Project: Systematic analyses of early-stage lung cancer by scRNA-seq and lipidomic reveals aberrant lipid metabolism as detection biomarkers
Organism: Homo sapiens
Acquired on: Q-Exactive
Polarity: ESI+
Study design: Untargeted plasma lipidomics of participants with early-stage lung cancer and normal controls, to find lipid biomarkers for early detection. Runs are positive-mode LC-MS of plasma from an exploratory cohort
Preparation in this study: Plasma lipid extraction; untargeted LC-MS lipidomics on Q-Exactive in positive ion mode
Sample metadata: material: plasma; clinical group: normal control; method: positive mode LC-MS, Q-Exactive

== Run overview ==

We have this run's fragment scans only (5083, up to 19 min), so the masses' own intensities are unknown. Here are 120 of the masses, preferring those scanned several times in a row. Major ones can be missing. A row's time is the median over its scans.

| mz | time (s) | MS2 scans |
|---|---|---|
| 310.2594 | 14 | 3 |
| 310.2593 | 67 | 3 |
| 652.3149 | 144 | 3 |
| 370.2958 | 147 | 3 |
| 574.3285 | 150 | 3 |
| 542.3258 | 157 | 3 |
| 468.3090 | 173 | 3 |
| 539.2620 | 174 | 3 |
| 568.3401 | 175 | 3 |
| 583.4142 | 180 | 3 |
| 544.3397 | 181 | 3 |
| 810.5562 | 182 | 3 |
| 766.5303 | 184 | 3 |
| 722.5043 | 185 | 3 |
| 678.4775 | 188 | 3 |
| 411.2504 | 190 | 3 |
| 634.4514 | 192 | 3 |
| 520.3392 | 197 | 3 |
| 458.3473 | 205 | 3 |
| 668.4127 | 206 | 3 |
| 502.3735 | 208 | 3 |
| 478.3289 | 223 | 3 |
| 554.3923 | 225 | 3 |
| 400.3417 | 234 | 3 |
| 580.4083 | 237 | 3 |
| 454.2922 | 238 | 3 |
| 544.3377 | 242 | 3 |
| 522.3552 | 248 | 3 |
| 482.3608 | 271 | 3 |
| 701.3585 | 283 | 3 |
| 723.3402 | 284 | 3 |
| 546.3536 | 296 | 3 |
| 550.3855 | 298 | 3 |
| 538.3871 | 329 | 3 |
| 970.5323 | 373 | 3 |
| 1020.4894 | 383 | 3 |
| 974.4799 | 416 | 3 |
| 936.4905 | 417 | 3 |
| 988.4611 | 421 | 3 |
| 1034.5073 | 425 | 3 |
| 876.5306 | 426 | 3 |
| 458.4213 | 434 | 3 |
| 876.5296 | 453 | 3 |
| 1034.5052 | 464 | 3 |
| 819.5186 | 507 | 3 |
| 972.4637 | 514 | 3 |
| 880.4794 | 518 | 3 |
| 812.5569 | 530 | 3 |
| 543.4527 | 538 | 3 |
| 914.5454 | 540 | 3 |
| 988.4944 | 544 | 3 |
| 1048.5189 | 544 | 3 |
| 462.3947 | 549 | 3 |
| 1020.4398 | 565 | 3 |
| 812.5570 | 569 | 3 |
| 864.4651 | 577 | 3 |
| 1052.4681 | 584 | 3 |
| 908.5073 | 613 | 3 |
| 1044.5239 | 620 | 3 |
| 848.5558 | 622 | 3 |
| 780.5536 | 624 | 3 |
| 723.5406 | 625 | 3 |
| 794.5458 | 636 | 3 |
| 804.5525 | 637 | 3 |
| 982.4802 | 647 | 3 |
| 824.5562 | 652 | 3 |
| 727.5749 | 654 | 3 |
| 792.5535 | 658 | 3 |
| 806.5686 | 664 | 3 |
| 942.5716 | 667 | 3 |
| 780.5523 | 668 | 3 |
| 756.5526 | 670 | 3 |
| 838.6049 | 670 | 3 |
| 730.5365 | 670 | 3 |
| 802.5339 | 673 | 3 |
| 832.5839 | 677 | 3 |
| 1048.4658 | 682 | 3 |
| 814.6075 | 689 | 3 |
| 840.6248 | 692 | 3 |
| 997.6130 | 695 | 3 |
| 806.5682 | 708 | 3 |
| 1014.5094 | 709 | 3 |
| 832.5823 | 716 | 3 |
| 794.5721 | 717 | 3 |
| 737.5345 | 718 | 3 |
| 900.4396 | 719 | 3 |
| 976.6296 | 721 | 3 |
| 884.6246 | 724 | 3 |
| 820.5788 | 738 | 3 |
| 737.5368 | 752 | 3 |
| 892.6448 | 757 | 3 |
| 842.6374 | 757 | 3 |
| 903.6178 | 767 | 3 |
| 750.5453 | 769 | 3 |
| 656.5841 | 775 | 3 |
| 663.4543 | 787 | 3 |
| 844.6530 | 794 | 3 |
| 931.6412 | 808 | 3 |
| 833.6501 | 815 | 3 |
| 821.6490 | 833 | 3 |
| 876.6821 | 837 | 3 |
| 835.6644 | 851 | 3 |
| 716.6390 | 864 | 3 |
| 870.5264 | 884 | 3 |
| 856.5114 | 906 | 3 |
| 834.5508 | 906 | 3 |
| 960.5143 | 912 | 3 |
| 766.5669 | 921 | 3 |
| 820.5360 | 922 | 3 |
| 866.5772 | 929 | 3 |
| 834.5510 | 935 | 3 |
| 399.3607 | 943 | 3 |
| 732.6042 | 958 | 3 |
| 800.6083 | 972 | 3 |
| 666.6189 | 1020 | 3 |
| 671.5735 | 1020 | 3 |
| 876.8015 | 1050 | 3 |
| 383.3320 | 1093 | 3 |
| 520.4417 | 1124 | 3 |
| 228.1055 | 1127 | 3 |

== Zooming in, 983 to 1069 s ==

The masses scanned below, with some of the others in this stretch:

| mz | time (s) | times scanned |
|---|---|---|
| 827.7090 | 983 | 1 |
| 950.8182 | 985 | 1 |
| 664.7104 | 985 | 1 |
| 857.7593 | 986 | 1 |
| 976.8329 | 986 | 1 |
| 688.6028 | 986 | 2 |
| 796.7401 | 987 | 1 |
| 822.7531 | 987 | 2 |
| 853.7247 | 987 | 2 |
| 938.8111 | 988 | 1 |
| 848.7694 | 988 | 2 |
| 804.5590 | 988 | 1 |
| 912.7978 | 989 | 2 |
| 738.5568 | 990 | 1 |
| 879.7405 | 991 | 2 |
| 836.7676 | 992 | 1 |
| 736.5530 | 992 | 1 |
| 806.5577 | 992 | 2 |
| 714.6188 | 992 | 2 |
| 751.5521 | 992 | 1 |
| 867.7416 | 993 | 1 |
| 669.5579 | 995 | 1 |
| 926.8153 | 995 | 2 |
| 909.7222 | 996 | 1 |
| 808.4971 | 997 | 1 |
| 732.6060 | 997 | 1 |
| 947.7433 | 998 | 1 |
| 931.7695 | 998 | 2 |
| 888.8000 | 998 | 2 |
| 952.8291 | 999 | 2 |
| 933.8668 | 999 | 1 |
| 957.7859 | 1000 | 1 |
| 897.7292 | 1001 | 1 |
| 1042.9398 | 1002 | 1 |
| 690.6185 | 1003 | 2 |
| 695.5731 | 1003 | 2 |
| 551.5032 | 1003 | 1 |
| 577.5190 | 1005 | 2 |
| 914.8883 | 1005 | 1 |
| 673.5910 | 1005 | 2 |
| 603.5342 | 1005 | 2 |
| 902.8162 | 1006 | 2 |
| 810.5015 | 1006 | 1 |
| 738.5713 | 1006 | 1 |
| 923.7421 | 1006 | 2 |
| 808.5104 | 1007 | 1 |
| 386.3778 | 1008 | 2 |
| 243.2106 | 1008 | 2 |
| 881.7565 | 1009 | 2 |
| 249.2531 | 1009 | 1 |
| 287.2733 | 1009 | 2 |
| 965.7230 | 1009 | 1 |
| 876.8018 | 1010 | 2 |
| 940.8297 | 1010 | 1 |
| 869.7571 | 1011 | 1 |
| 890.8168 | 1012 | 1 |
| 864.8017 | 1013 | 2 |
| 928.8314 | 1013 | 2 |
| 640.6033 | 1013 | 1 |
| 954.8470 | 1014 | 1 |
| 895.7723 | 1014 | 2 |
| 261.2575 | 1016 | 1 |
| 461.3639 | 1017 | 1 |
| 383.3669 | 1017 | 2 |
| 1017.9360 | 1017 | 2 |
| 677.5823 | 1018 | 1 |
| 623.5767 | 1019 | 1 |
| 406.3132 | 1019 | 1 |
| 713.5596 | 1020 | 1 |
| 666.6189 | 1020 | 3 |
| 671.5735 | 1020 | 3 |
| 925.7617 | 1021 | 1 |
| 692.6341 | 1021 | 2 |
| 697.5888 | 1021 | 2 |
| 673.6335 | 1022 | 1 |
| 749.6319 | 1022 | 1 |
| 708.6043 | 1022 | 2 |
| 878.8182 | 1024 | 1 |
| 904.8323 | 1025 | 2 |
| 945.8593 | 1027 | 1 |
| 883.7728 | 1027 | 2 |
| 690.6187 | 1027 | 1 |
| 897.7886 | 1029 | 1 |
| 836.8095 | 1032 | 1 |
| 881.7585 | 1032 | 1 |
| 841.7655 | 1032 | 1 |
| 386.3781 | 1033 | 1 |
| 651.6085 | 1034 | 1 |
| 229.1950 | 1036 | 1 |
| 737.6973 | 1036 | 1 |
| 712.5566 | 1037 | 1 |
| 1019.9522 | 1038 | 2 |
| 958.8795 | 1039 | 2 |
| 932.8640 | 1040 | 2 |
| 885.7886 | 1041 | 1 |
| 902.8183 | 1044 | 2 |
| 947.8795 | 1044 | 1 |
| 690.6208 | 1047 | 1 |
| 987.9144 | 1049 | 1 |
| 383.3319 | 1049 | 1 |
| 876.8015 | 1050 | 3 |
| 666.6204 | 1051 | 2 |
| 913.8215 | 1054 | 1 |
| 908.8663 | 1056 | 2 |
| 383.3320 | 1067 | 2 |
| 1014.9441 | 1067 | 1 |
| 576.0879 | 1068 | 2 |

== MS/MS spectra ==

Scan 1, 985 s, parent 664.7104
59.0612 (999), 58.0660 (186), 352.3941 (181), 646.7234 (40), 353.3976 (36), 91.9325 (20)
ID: By mass alone: 59.0612 C2H7N2+, 58.0660 C3H8N+. Ranked ion formulas (unconfirmed): C43H90N3O+, score 0.17. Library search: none.

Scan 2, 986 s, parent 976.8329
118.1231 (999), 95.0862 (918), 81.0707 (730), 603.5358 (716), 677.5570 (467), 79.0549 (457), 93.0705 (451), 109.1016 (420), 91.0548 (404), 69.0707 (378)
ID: Tentative composition C63H110NO6+.
Assigned peaks:
  69.0707: C5H9+
  79.0549: C6H7+
  81.0707: C6H9+
  91.0548: C7H7+
  93.0705: C7H9+
  95.0862: C7H11+
  109.1016: C8H13+
  603.5358: C39H71O4+
  677.5570: C45H73O4+

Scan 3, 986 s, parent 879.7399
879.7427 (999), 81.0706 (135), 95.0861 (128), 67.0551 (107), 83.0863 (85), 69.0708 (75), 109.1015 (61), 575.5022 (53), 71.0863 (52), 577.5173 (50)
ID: C55H100NaO6+; most likely C55H100O6 as [M+Na]+. No structure assigned. Class: Glycerolipids.
Assigned peaks:
  67.0551: C5H7+
  69.0708: C5H9+
  71.0863: C5H11+
  81.0706: C6H9+
  83.0863: C6H11+
  95.0861: C7H11+
  109.1015: C8H13+
  879.7427: C55H100NaO6+ (precursor)

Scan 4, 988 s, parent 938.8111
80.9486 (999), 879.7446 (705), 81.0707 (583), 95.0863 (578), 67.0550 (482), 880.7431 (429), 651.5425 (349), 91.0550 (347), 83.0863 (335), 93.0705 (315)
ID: Tentative composition C60H108NO6+.
Assigned peaks:
  67.0550: C5H7+
  81.0707: C6H9+
  83.0863: C6H11+
  91.0550: C7H7+
  93.0705: C7H9+
  95.0863: C7H11+
  651.5425: C43H71O4+
  879.7446: C57H99O6+ (loss of C3H9N)
  880.7431: C56H98NO6+ (loss of C4H10)

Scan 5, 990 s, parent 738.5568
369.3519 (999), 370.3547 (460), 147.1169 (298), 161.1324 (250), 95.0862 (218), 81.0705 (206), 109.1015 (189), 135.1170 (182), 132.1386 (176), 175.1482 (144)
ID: By mass alone: 132.1386 C7H18NO+, 109.1015 C8H13+, 95.0862 C7H11+, 81.0705 C6H9+. Formula: undetermined. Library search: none.

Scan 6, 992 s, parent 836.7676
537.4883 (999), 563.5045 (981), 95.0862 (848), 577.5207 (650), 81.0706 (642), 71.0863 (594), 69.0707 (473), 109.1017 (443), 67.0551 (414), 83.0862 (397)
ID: Lipid: TG 49:1 (C52H98O6, [M+NH4]+).
Assigned peaks:
  67.0551: C5H7+
  69.0707: C5H9+
  71.0863: C5H11+
  81.0706: C6H9+
  83.0862: C6H11+
  95.0862: C7H11+
  109.1017: C8H13+
  537.4883: C34H65O4+
  563.5045: C36H67O4+
  577.5207: C37H69O4+

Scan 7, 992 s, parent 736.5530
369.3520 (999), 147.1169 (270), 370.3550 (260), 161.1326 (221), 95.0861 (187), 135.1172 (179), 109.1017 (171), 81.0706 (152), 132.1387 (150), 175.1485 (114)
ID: By mass alone: 135.1172 C10H15+, 132.1387 C7H18NO+, 109.1017 C8H13+, 95.0861 C7H11+, 81.0706 C6H9+. Ranked ion formulas (unconfirmed): C46H74NO6+, score 0.23. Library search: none.

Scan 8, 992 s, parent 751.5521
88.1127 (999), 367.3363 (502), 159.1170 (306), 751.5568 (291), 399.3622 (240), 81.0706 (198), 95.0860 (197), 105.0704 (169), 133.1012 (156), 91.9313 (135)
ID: By mass alone: 105.0704 C8H9+, 95.0860 C7H11+, 88.1127 C5H14N+, 81.0706 C6H9+. Formula: undetermined. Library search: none.

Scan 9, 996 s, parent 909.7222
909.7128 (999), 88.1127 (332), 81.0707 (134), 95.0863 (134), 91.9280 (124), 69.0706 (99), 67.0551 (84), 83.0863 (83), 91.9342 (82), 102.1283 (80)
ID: By mass alone: 102.1283 C6H16N+, 95.0863 C7H11+, 88.1127 C5H14N+, 83.0863 C6H11+, 81.0707 C6H9+, 69.0706 C5H9+, 67.0551 C5H7+. Formula: undetermined. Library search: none.

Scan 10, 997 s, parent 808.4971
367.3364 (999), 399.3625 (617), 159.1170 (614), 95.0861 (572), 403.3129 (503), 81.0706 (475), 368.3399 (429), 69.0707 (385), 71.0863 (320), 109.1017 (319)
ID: By mass alone: 109.1017 C8H13+, 95.0861 C7H11+, 81.0706 C6H9+, 71.0863 C5H11+, 69.0707 C5H9+. Formula: undetermined. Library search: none.

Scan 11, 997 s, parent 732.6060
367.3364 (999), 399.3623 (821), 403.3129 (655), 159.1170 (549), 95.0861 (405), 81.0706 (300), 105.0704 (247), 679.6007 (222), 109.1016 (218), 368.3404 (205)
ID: By mass alone: 109.1016 C8H13+, 105.0704 C8H9+, 95.0861 C7H11+, 81.0706 C6H9+. Formula: undetermined. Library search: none.

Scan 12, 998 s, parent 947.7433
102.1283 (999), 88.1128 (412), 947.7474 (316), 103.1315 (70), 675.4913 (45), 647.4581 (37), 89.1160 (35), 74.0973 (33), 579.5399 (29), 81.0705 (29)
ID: Composition C59H104KO6+; not identified further. Another ion of the same compound would help confirm this. Some main peaks are unassigned, so the spectrum may be mixed.

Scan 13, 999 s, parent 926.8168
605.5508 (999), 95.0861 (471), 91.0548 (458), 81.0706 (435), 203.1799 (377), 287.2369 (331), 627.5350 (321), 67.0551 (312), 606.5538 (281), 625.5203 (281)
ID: Lipid: TG 56:5 (C59H104O6, [M+NH4]+). Sum composition; the individual chains are not resolved.
Assigned peaks:
  67.0551: C5H7+
  81.0706: C6H9+
  91.0548: C7H7+
  95.0861: C7H11+
  203.1799: C15H23+
  287.2369: C20H31O+
  605.5508: C39H73O4+
  625.5203: C41H69O4+
  627.5350: C41H71O4+

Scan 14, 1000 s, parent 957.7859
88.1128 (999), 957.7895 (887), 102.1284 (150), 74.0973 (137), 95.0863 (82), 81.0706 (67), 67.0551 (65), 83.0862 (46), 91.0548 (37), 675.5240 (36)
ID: Composition C61H106NaO6+; not identified further. Another ion of the same compound would help confirm this. Some main peaks are unassigned, so the spectrum may be mixed.

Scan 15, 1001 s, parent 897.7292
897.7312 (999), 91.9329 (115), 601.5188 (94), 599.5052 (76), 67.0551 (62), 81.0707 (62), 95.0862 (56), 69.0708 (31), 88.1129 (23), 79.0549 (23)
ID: Composition C55H102KO6+; not identified further. Class: Glycerolipids. Another ion of the same compound would help confirm this.
Assigned peaks:
  67.0551: C5H7+
  69.0708: C5H9+
  79.0549: C6H7+
  81.0707: C6H9+
  95.0862: C7H11+
  599.5052: C39H67O4+
  601.5188: C39H69O4+
  897.7312: C55H102KO6+ (precursor)

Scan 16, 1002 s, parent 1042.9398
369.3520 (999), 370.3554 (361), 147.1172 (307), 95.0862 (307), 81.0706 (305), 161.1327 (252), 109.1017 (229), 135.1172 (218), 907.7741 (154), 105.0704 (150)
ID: By mass alone: 147.1172 C11H15+, 135.1172 C10H15+, 109.1017 C8H13+, 105.0704 C8H9+, 95.0862 C7H11+, 81.0706 C6H9+. Formula: undetermined. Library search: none.

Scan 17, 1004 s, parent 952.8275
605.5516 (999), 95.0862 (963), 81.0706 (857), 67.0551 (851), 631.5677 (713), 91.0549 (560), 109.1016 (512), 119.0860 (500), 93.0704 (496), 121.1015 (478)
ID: Composition C61H110NO6+; not identified further.
Assigned peaks:
  67.0551: C5H7+
  81.0706: C6H9+
  91.0549: C7H7+
  93.0704: C7H9+
  95.0862: C7H11+
  109.1016: C8H13+
  119.0860: C9H11+
  121.1015: C9H13+
  605.5516: C39H73O4+
  631.5677: C41H75O4+

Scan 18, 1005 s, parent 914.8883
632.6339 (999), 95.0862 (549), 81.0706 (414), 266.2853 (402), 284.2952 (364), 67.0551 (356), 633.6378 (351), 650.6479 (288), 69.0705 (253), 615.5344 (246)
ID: Tentative composition C60H116NO4+. This scan alone may not settle the call.
Possible structures for C60H115NO4 [M+H]+ (probability):
  CCCCCCCCC=CCCCCCCCC(=O)OCC(NC(=O)CCCCCCCCCCCCCCCCCCCCCCC)C(O)C=CCCCCCCCCCCCCC (in silico): 11%
  other: 89%
Assigned peaks:
  67.0551: C5H7+
  69.0705: C5H9+
  81.0706: C6H9+
  95.0862: C7H11+
  266.2853: C18H36N+
  284.2952: C18H38NO+
  632.6339: C42H82NO2+
  650.6479: C42H84NO3+

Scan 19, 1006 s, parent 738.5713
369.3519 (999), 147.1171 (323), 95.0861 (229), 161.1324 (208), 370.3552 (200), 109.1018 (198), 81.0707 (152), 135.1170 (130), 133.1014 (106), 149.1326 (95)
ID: By mass alone: 147.1171 C11H15+, 109.1018 C8H13+, 95.0861 C7H11+, 81.0707 C6H9+. Ranked ion formulas (unconfirmed): C46H76NO6+, score 0.12. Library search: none.

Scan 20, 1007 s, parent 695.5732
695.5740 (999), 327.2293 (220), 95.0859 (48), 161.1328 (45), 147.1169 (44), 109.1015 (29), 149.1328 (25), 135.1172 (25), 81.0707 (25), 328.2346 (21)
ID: A weak lead: CE 20:4, C47H76O2, [M+Na]+.
Assigned peaks:
  81.0707: C6H9+
  95.0859: C7H11+
  109.1015: C8H13+
  135.1172: C10H15+
  147.1169: C11H15+
  149.1328: C11H17+
  161.1328: C12H17+
  327.2293: C20H32NaO2+
  695.5740: C47H76NaO2+ (precursor)

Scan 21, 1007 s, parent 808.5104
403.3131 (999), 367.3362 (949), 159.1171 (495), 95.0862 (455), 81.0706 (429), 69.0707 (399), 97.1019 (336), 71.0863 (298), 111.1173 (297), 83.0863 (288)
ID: By mass alone: 111.1173 C8H15+, 97.1019 C7H13+, 95.0862 C7H11+, 83.0863 C6H11+, 81.0706 C6H9+, 71.0863 C5H11+, 69.0707 C5H9+. Formula: undetermined. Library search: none.

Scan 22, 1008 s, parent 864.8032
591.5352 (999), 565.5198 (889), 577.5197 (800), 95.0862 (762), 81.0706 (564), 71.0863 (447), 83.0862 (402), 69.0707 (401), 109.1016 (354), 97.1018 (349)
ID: Level 3: TG 51:1 | C54H102O6 | [M+NH4]+.
Assigned peaks:
  69.0707: C5H9+
  71.0863: C5H11+
  81.0706: C6H9+
  83.0862: C6H11+
  95.0862: C7H11+
  97.1018: C7H13+
  109.1016: C8H13+
  565.5198: C36H69O4+
  577.5197: C37H69O4+
  591.5352: C38H71O4+

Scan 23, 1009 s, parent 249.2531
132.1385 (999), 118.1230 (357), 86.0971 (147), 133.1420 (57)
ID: By mass alone: 132.1385 C7H18NO+, 118.1230 C6H16NO+. Formula: undetermined. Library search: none.

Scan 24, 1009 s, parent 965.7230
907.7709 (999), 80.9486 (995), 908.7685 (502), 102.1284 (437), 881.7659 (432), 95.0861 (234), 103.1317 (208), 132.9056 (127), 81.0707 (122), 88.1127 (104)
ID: By mass alone: 102.1284 C6H16N+, 95.0861 C7H11+, 88.1127 C5H14N+, 81.0707 C6H9+. Formula: undetermined. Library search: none.

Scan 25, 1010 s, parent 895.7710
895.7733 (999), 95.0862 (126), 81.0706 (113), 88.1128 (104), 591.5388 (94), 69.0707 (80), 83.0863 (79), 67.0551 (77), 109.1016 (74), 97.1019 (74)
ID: Tentative composition C56H104NaO6+.
Assigned peaks:
  67.0551: C5H7+
  69.0707: C5H9+
  81.0706: C6H9+
  83.0863: C6H11+
  95.0862: C7H11+
  97.1019: C7H13+
  109.1016: C8H13+
  895.7733: C56H104NaO6+ (precursor)

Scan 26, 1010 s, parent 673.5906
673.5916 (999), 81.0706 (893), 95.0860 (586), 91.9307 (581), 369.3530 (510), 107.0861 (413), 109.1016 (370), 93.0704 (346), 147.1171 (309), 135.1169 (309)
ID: Elutes with scan 20, and together they fit one molecule, C47H76O2, as [M+Na]+ there and [M+H]+ here. So this ion is probably C47H77O2+.
Assigned peaks:
  81.0706: C6H9+
  93.0704: C7H9+
  95.0860: C7H11+
  107.0861: C8H11+
  109.1016: C8H13+
  135.1169: C10H15+
  147.1171: C11H15+
  369.3530: C27H45+
  673.5916: C47H77O2+ (precursor)

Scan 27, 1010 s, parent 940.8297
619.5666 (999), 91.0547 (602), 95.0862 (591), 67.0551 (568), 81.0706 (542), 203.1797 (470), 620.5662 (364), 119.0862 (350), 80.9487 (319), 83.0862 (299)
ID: Composition C60H110NO6+; not identified further.
Assigned peaks:
  67.0551: C5H7+
  81.0706: C6H9+
  83.0862: C6H11+
  91.0547: C7H7+
  95.0862: C7H11+
  119.0862: C9H11+
  203.1797: C15H23+
  619.5666: C40H75O4+
  620.5662: C39H74NO4+

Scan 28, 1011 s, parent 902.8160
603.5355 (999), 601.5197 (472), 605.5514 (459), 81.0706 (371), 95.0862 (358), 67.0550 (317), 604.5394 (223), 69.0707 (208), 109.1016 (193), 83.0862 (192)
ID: [M+NH4]+ of TG 54:3, C57H104O6 (rule-based lipid annotation).
Assigned peaks:
  67.0550: C5H7+
  69.0707: C5H9+
  81.0706: C6H9+
  83.0862: C6H11+
  95.0862: C7H11+
  109.1016: C8H13+
  601.5197: C39H69O4+
  603.5355: C39H71O4+
  605.5514: C39H73O4+

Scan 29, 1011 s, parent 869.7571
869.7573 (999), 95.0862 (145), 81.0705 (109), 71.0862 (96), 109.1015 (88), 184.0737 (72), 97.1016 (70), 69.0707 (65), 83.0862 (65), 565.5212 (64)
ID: Elutes with scan 22, and the two masses fit one molecule, C54H102O6, as [M+NH4]+ there and [M+Na]+ here. Going by this scan only: By mass alone: 109.1015 C8H13+, 97.1016 C7H13+, 95.0862 C7H11+, 83.0862 C6H11+, 81.0705 C6H9+, 71.0862 C5H11+, 69.0707 C5H9+. Formula: undetermined. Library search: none.

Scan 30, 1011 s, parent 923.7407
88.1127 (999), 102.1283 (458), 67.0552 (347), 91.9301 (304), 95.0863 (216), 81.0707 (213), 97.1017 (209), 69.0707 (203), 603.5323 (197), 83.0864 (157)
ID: Appears at about the same time as scan 28, and together they fit one molecule, C57H104O6, as [M+NH4]+ there and [M+K]+ here. That would make the ion C57H104KO6+.
Assigned peaks:
  67.0552: C5H7+
  69.0707: C5H9+
  81.0707: C6H9+
  83.0864: C6H11+
  95.0863: C7H11+
  97.1017: C7H13+
  603.5323: C41H72K+

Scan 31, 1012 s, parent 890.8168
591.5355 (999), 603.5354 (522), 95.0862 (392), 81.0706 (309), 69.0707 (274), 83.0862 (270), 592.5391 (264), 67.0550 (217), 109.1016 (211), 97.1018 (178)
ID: triacylglycerol; TG 53:2; C56H104O6; [M+NH4]+. Sum composition; the individual chains are not resolved.
Assigned peaks:
  67.0550: C5H7+
  69.0707: C5H9+
  81.0706: C6H9+
  83.0862: C6H11+
  95.0862: C7H11+
  97.1018: C7H13+
  109.1016: C8H13+
  591.5355: C38H71O4+
  603.5354: C39H71O4+

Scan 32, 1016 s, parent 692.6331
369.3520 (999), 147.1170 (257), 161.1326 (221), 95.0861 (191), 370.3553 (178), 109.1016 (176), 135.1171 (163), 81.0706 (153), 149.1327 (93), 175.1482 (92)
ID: Level 3: CE 20:3 | C47H78O2 | [M+NH4]+.
Assigned peaks:
  81.0706: C6H9+
  95.0861: C7H11+
  109.1016: C8H13+
  135.1171: C10H15+
  147.1170: C11H15+
  149.1327: C11H17+
  161.1326: C12H17+
  175.1482: C13H19+
  369.3520: C27H45+

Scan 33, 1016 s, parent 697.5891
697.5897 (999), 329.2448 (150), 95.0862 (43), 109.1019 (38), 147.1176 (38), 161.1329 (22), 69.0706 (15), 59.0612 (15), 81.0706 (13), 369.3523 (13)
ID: Appears at about the same time as scan 32, and together they fit one molecule, C47H78O2, as [M+NH4]+ there and [M+Na]+ here. A weak lead: CE 20:3, C47H78O2, [M+Na]+.
Assigned peaks:
  69.0706: C5H9+
  81.0706: C6H9+
  95.0862: C7H11+
  109.1019: C8H13+
  147.1176: C11H15+
  161.1329: C12H17+
  329.2448: C20H34NaO2+
  697.5897: C47H78NaO2+ (precursor)

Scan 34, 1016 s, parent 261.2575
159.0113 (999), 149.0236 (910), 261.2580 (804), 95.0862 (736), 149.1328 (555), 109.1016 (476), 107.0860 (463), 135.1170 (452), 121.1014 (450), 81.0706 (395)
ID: Tentative composition C19H33+.
Assigned peaks:
  81.0706: C6H9+ (loss of C13H24)
  95.0862: C7H11+ (loss of C12H22)
  107.0860: C8H11+ (loss of C11H22)
  109.1016: C8H13+ (loss of C11H20)
  121.1014: C9H13+ (loss of C10H20)
  135.1170: C10H15+ (loss of C9H18)
  149.1328: C11H17+ (loss of C8H16)
  261.2580: C19H33+ (precursor)

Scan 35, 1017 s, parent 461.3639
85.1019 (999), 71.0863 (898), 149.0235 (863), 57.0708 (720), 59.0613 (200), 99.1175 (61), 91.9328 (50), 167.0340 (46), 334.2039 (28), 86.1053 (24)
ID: Tentatively CC(C)CCCCCCCCOC(=O)c1ccccc1C(=O)OCCCCCCCC(C)C or a related isomer (C29H48O4, [M+H]+). Class: Benzene and substituted derivatives.
Possible structures for C29H48O4 [M+H]+ (probability):
  CC(C)CCCCCCCCOC(=O)c1ccccc1C(=O)OCCCCCCCC(C)C: 8%
  1-O-decyl 2-O-undecyl benzene-1,2-dicarboxylate, CCCCCCCCCCCOC(=O)c1ccccc1C(=O)OCCCCCCCCCC: 8%
  CC(C)CCCCCCCCCCOC(=O)c1ccccc1C(=O)OCCCCCC(C)C: 5%
  1-O-decyl 2-O-(9-methyldecyl) benzene-1,2-dicarboxylate, CCCCCCCCCCOC(=O)c1ccccc1C(=O)OCCCCCCCCC(C)C: 4%
  2-O-(8-methylnonyl) 1-O-undecyl benzene-1,2-dicarboxylate, CCCCCCCCCCCOC(=O)c1ccccc1C(=O)OCCCCCCCC(C)C: 3%
  other: 72%
Assigned peaks:
  57.0708: C4H9+
  71.0863: C5H11+
  85.1019: C6H13+
  99.1175: C7H15+
  149.0235: C8H5O3+
  167.0340: C8H7O4+

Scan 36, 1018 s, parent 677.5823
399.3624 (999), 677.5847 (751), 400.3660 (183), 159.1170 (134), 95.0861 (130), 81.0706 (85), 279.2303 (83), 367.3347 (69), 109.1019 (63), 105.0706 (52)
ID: Tentative composition C44H78NaO3+.
Assigned peaks:
  81.0706: C6H9+
  95.0861: C7H11+
  105.0706: C8H9+
  109.1019: C8H13+
  159.1170: C12H15+
  279.2303: C16H32NaO2+
  677.5847: C44H78NaO3+ (precursor)

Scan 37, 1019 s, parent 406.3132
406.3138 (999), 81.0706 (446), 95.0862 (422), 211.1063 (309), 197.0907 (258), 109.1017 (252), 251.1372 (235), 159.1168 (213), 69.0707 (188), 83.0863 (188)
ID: By mass alone: 109.1017 C8H13+, 95.0862 C7H11+, 83.0863 C6H11+, 81.0706 C6H9+, 69.0707 C5H9+. Ranked ion formulas (unconfirmed): C21H44NO6+, score 0.27. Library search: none.

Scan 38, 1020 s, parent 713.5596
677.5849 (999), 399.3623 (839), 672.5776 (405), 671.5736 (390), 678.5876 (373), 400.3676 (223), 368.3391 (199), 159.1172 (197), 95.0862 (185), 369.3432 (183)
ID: Elutes with scan 32, and together they fit one molecule, C47H78O2, as [M+NH4]+ there and [M+K]+ here. That would make the ion C47H78KO2+.

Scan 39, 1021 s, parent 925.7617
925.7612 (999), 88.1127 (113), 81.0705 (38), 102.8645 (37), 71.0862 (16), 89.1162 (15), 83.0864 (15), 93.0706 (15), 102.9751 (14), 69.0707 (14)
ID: Tentative composition C57H106KO6+. Another ion of the same compound would help confirm this.

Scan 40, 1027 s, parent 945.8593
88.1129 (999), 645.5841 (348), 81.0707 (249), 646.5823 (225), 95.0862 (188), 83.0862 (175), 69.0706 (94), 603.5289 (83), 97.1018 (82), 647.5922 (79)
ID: Composition C59H113N2O6+; not identified further. Another ion of the same compound would help confirm this.
Assigned peaks:
  69.0706: C5H9+
  81.0707: C6H9+
  83.0862: C6H11+
  88.1129: C5H14N+
  95.0862: C7H11+
  97.1018: C7H13+
  603.5289: C34H71N2O6+
  646.5823: C41H76NO4+
  647.5922: C37H79N2O6+

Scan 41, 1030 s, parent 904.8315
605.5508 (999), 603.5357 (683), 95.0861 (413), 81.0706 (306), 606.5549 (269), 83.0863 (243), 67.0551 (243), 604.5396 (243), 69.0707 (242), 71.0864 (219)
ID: [M+NH4]+ of TG 54:2, C57H106O6 (rule-based lipid annotation). Only the total of carbons and double bonds is known.
Assigned peaks:
  67.0551: C5H7+
  69.0707: C5H9+
  71.0864: C5H11+
  81.0706: C6H9+
  83.0863: C6H11+
  95.0861: C7H11+
  603.5357: C39H71O4+
  605.5508: C39H73O4+

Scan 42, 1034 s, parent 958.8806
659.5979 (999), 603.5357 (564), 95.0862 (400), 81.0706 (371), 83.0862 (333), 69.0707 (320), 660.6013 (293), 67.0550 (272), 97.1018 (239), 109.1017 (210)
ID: triacylglycerol; TG 58:3; C61H112O6; [M+NH4]+. Only the total of carbons and double bonds is known.
Assigned peaks:
  67.0550: C5H7+
  69.0707: C5H9+
  81.0706: C6H9+
  83.0862: C6H11+
  95.0862: C7H11+
  97.1018: C7H13+
  109.1017: C8H13+
  603.5357: C39H71O4+
  659.5979: C43H79O4+

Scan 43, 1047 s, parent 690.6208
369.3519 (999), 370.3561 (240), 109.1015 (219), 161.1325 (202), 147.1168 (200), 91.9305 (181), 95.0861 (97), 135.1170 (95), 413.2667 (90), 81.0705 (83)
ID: CE 20:4, C47H76O2, [M+NH4]+; cholesteryl ester by its class-specific fragments.
Assigned peaks:
  81.0705: C6H9+
  95.0861: C7H11+
  109.1015: C8H13+
  135.1170: C10H15+
  147.1168: C11H15+
  161.1325: C12H17+
  369.3519: C27H45+

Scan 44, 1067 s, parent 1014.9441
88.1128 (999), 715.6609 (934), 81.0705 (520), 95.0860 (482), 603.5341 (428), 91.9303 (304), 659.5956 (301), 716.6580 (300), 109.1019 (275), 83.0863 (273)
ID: Composition C65H124NO6+; not identified further. Class: Glycerolipids.
Assigned peaks:
  81.0705: C6H9+
  83.0863: C6H11+
  95.0860: C7H11+
  109.1019: C8H13+
  603.5341: C39H71O4+
  659.5956: C43H79O4+
  715.6609: C47H87O4+
  716.6580: C46H86NO4+

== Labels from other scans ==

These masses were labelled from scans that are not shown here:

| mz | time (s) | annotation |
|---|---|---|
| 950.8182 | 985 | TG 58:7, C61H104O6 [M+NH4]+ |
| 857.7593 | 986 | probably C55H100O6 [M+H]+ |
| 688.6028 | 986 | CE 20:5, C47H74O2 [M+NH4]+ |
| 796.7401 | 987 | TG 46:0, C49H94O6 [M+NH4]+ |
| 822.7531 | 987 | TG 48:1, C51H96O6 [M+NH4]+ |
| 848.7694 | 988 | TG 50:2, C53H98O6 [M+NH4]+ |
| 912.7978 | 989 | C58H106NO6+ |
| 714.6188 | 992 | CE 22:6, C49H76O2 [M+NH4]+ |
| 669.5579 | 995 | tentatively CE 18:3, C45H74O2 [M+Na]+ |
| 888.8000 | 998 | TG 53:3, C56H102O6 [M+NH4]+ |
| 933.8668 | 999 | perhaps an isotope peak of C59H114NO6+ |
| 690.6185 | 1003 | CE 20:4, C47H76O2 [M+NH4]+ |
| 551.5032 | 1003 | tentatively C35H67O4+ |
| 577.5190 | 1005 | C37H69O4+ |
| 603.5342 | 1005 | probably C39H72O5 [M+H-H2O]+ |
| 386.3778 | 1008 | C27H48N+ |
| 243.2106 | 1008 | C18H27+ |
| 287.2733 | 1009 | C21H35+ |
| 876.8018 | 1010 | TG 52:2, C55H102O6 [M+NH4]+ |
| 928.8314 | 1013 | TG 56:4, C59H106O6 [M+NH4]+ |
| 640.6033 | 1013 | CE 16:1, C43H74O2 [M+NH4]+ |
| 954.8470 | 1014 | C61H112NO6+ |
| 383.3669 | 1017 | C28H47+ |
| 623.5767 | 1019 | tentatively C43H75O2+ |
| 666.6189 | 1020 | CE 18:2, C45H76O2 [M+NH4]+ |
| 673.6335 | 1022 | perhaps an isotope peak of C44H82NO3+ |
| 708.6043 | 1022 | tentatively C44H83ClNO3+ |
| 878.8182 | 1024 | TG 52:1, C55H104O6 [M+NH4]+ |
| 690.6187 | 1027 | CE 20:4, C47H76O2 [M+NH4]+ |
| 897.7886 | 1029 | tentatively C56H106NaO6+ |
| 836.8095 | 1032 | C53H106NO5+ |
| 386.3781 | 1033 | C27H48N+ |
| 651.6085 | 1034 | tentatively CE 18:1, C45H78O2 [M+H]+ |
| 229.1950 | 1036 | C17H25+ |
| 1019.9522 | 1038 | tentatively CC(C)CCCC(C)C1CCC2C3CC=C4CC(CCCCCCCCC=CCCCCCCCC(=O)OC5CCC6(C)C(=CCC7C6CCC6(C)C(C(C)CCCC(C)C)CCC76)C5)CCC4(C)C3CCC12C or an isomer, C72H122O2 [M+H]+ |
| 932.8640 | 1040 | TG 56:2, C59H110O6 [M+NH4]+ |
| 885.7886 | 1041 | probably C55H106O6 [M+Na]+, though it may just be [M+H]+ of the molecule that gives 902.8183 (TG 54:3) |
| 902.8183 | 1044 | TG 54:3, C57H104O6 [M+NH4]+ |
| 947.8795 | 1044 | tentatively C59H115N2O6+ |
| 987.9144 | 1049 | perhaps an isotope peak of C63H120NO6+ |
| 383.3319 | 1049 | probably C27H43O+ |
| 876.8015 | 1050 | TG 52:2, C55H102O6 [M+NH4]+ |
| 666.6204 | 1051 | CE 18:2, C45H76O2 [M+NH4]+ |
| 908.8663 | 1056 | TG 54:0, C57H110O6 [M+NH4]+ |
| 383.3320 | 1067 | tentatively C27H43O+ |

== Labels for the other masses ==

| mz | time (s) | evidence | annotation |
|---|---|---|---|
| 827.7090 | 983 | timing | probably [M+Na]+ of the molecule that gives 822.7531 (TG 48:1) |
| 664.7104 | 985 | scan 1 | no label |
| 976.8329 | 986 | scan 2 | tentatively C63H110NO6+ |
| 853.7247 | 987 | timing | probably [M+Na]+ of the molecule that gives 848.7694 (TG 50:2) |
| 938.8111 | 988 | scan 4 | tentatively C60H108NO6+ |
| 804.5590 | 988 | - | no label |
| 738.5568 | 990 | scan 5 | no label |
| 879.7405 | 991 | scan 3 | probably C55H100O6 [M+Na]+ |
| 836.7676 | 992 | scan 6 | TG 49:1, C52H98O6 [M+NH4]+ |
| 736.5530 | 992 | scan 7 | no label |
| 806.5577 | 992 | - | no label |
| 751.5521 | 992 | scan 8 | no label |
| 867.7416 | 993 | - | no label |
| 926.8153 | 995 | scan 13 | TG 56:5, C59H104O6 [M+NH4]+ |
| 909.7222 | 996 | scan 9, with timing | probably [M+K]+ of the molecule that gives 888.8000 (TG 53:3) |
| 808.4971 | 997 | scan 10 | no label |
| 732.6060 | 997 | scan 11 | no label |
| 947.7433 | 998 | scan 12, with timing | probably [M+K]+ of the molecule that gives 926.8153 (TG 56:5) |
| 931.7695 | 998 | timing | probably [M+Na]+ of the molecule that gives 926.8153 (TG 56:5) |
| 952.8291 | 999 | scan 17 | C61H110NO6+ |
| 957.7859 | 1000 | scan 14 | probably C61H106NaO6+ (the spectrum may be mixed) |
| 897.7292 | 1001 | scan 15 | probably C55H102KO6+ |
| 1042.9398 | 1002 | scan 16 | no label |
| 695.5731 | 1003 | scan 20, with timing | probably [M+Na]+ of the molecule that gives 690.6185 (CE 20:4) |
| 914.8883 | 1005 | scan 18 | tentatively C60H116NO4+ |
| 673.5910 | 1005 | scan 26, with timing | probably [M+H]+ of the molecule that gives 690.6185 (CE 20:4) |
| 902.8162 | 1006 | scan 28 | TG 54:3, C57H104O6 [M+NH4]+ |
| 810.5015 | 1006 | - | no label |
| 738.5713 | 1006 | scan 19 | no label |
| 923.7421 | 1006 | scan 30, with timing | probably [M+K]+ of the molecule that gives 902.8162 (TG 54:3) |
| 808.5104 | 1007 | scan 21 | no label |
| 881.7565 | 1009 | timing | probably [M+Na]+ of the molecule that gives 876.8018 (TG 52:2) |
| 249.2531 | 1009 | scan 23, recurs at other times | no label (perhaps background, or a peak's tail) |
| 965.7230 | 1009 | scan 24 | no label |
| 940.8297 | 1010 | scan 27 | C60H110NO6+ |
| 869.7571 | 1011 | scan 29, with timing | probably [M+Na]+ of the molecule that gives 864.8017 (TG 51:1) |
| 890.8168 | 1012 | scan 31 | TG 53:2, C56H104O6 [M+NH4]+ |
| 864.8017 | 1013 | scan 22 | TG 51:1, C54H102O6 [M+NH4]+ |
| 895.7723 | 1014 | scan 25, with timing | probably [M+Na]+ of the molecule that gives 890.8168 (TG 53:2) |
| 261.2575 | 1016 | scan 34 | tentatively C19H33+ |
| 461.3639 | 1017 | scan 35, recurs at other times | tentatively CC(C)CCCCCCCCOC(=O)c1ccccc1C(=O)OCCCCCCCC(C)C or an isomer, C29H48O4 [M+H]+, usually a lab contaminant (perhaps background, or a peak's tail) |
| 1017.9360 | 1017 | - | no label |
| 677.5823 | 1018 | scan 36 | tentatively C44H78NaO3+ |
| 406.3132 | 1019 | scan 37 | no label |
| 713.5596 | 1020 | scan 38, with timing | probably [M+K]+ of the molecule that gives 692.6341 (CE 20:3) |
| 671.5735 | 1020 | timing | probably [M+Na]+ of the molecule that gives 666.6189 (CE 18:2) |
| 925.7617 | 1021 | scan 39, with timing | probably [M+K]+ of the molecule that gives 904.8323 (TG 54:2) |
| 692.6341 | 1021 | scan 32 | CE 20:3, C47H78O2 [M+NH4]+ |
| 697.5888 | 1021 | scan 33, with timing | probably [M+Na]+ of the molecule that gives 692.6341 (CE 20:3) |
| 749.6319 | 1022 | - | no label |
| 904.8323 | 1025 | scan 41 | TG 54:2, C57H106O6 [M+NH4]+ |
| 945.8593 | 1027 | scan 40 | probably C59H113N2O6+ |
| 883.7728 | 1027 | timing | probably [M+Na]+ of the molecule that gives 878.8182 (TG 52:1) |
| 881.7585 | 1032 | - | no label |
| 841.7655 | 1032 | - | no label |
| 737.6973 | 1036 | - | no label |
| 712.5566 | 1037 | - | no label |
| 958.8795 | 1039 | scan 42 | TG 58:3, C61H112O6 [M+NH4]+ |
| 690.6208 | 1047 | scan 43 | CE 20:4, C47H76O2 [M+NH4]+ |
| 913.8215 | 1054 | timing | probably [M+Na]+ of the molecule that gives 908.8663 (TG 54:0) |
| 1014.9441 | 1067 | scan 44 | C65H124NO6+ |
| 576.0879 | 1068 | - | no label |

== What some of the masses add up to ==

- At 987 s, 2 masses probably come from one molecule, TG 48:1 (C51H96O6): 822.7531 [M+NH4]+ and 827.7090 [M+Na]+.
- At 988 s, 2 masses probably come from one molecule, TG 50:2 (C53H98O6): 848.7694 [M+NH4]+ and 853.7247 [M+Na]+.
- At 995 s, 3 masses probably come from one molecule, TG 56:5 (C59H104O6): 926.8153 [M+NH4]+, 931.7695 [M+Na]+ and 947.7433 [M+K]+.
- At 998 s, 2 masses probably come from one molecule, TG 53:3 (C56H102O6): 888.8000 [M+NH4]+ and 909.7222 [M+K]+.
- At 1003 s, 3 masses probably come from one molecule, CE 20:4 (C47H76O2): 690.6185 [M+NH4]+, 673.5910 [M+H]+ and 695.5731 [M+Na]+.
- At 1006 s, 2 masses probably come from one molecule, TG 54:3 (C57H104O6): 902.8162 [M+NH4]+ and 923.7421 [M+K]+.
- At 1010 s, 2 masses probably come from one molecule, TG 52:2 (C55H102O6): 876.8018 [M+NH4]+ and 881.7565 [M+Na]+.
- At 1012 s, 2 masses probably come from one molecule, TG 53:2 (C56H104O6): 890.8168 [M+NH4]+ and 895.7723 [M+Na]+.
- At 1013 s, 2 masses probably come from one molecule, TG 51:1 (C54H102O6): 864.8017 [M+NH4]+ and 869.7571 [M+Na]+.
- At 1020 s, 2 masses probably come from one molecule, CE 18:2 (C45H76O2): 666.6189 [M+NH4]+ and 671.5735 [M+Na]+.
- At 1021 s, 3 masses probably come from one molecule, CE 20:3 (C47H78O2): 692.6341 [M+NH4]+, 697.5888 [M+Na]+ and 713.5596 [M+K]+.
- At 1024 s, 2 masses probably come from one molecule, TG 52:1 (C55H104O6): 878.8182 [M+NH4]+ and 883.7728 [M+Na]+.
- At 1025 s, 2 masses probably come from one molecule, TG 54:2 (C57H106O6): 904.8323 [M+NH4]+ and 925.7617 [M+K]+.
- At 1056 s, 2 masses probably come from one molecule, TG 54:0 (C57H110O6): 908.8663 [M+NH4]+ and 913.8215 [M+Na]+.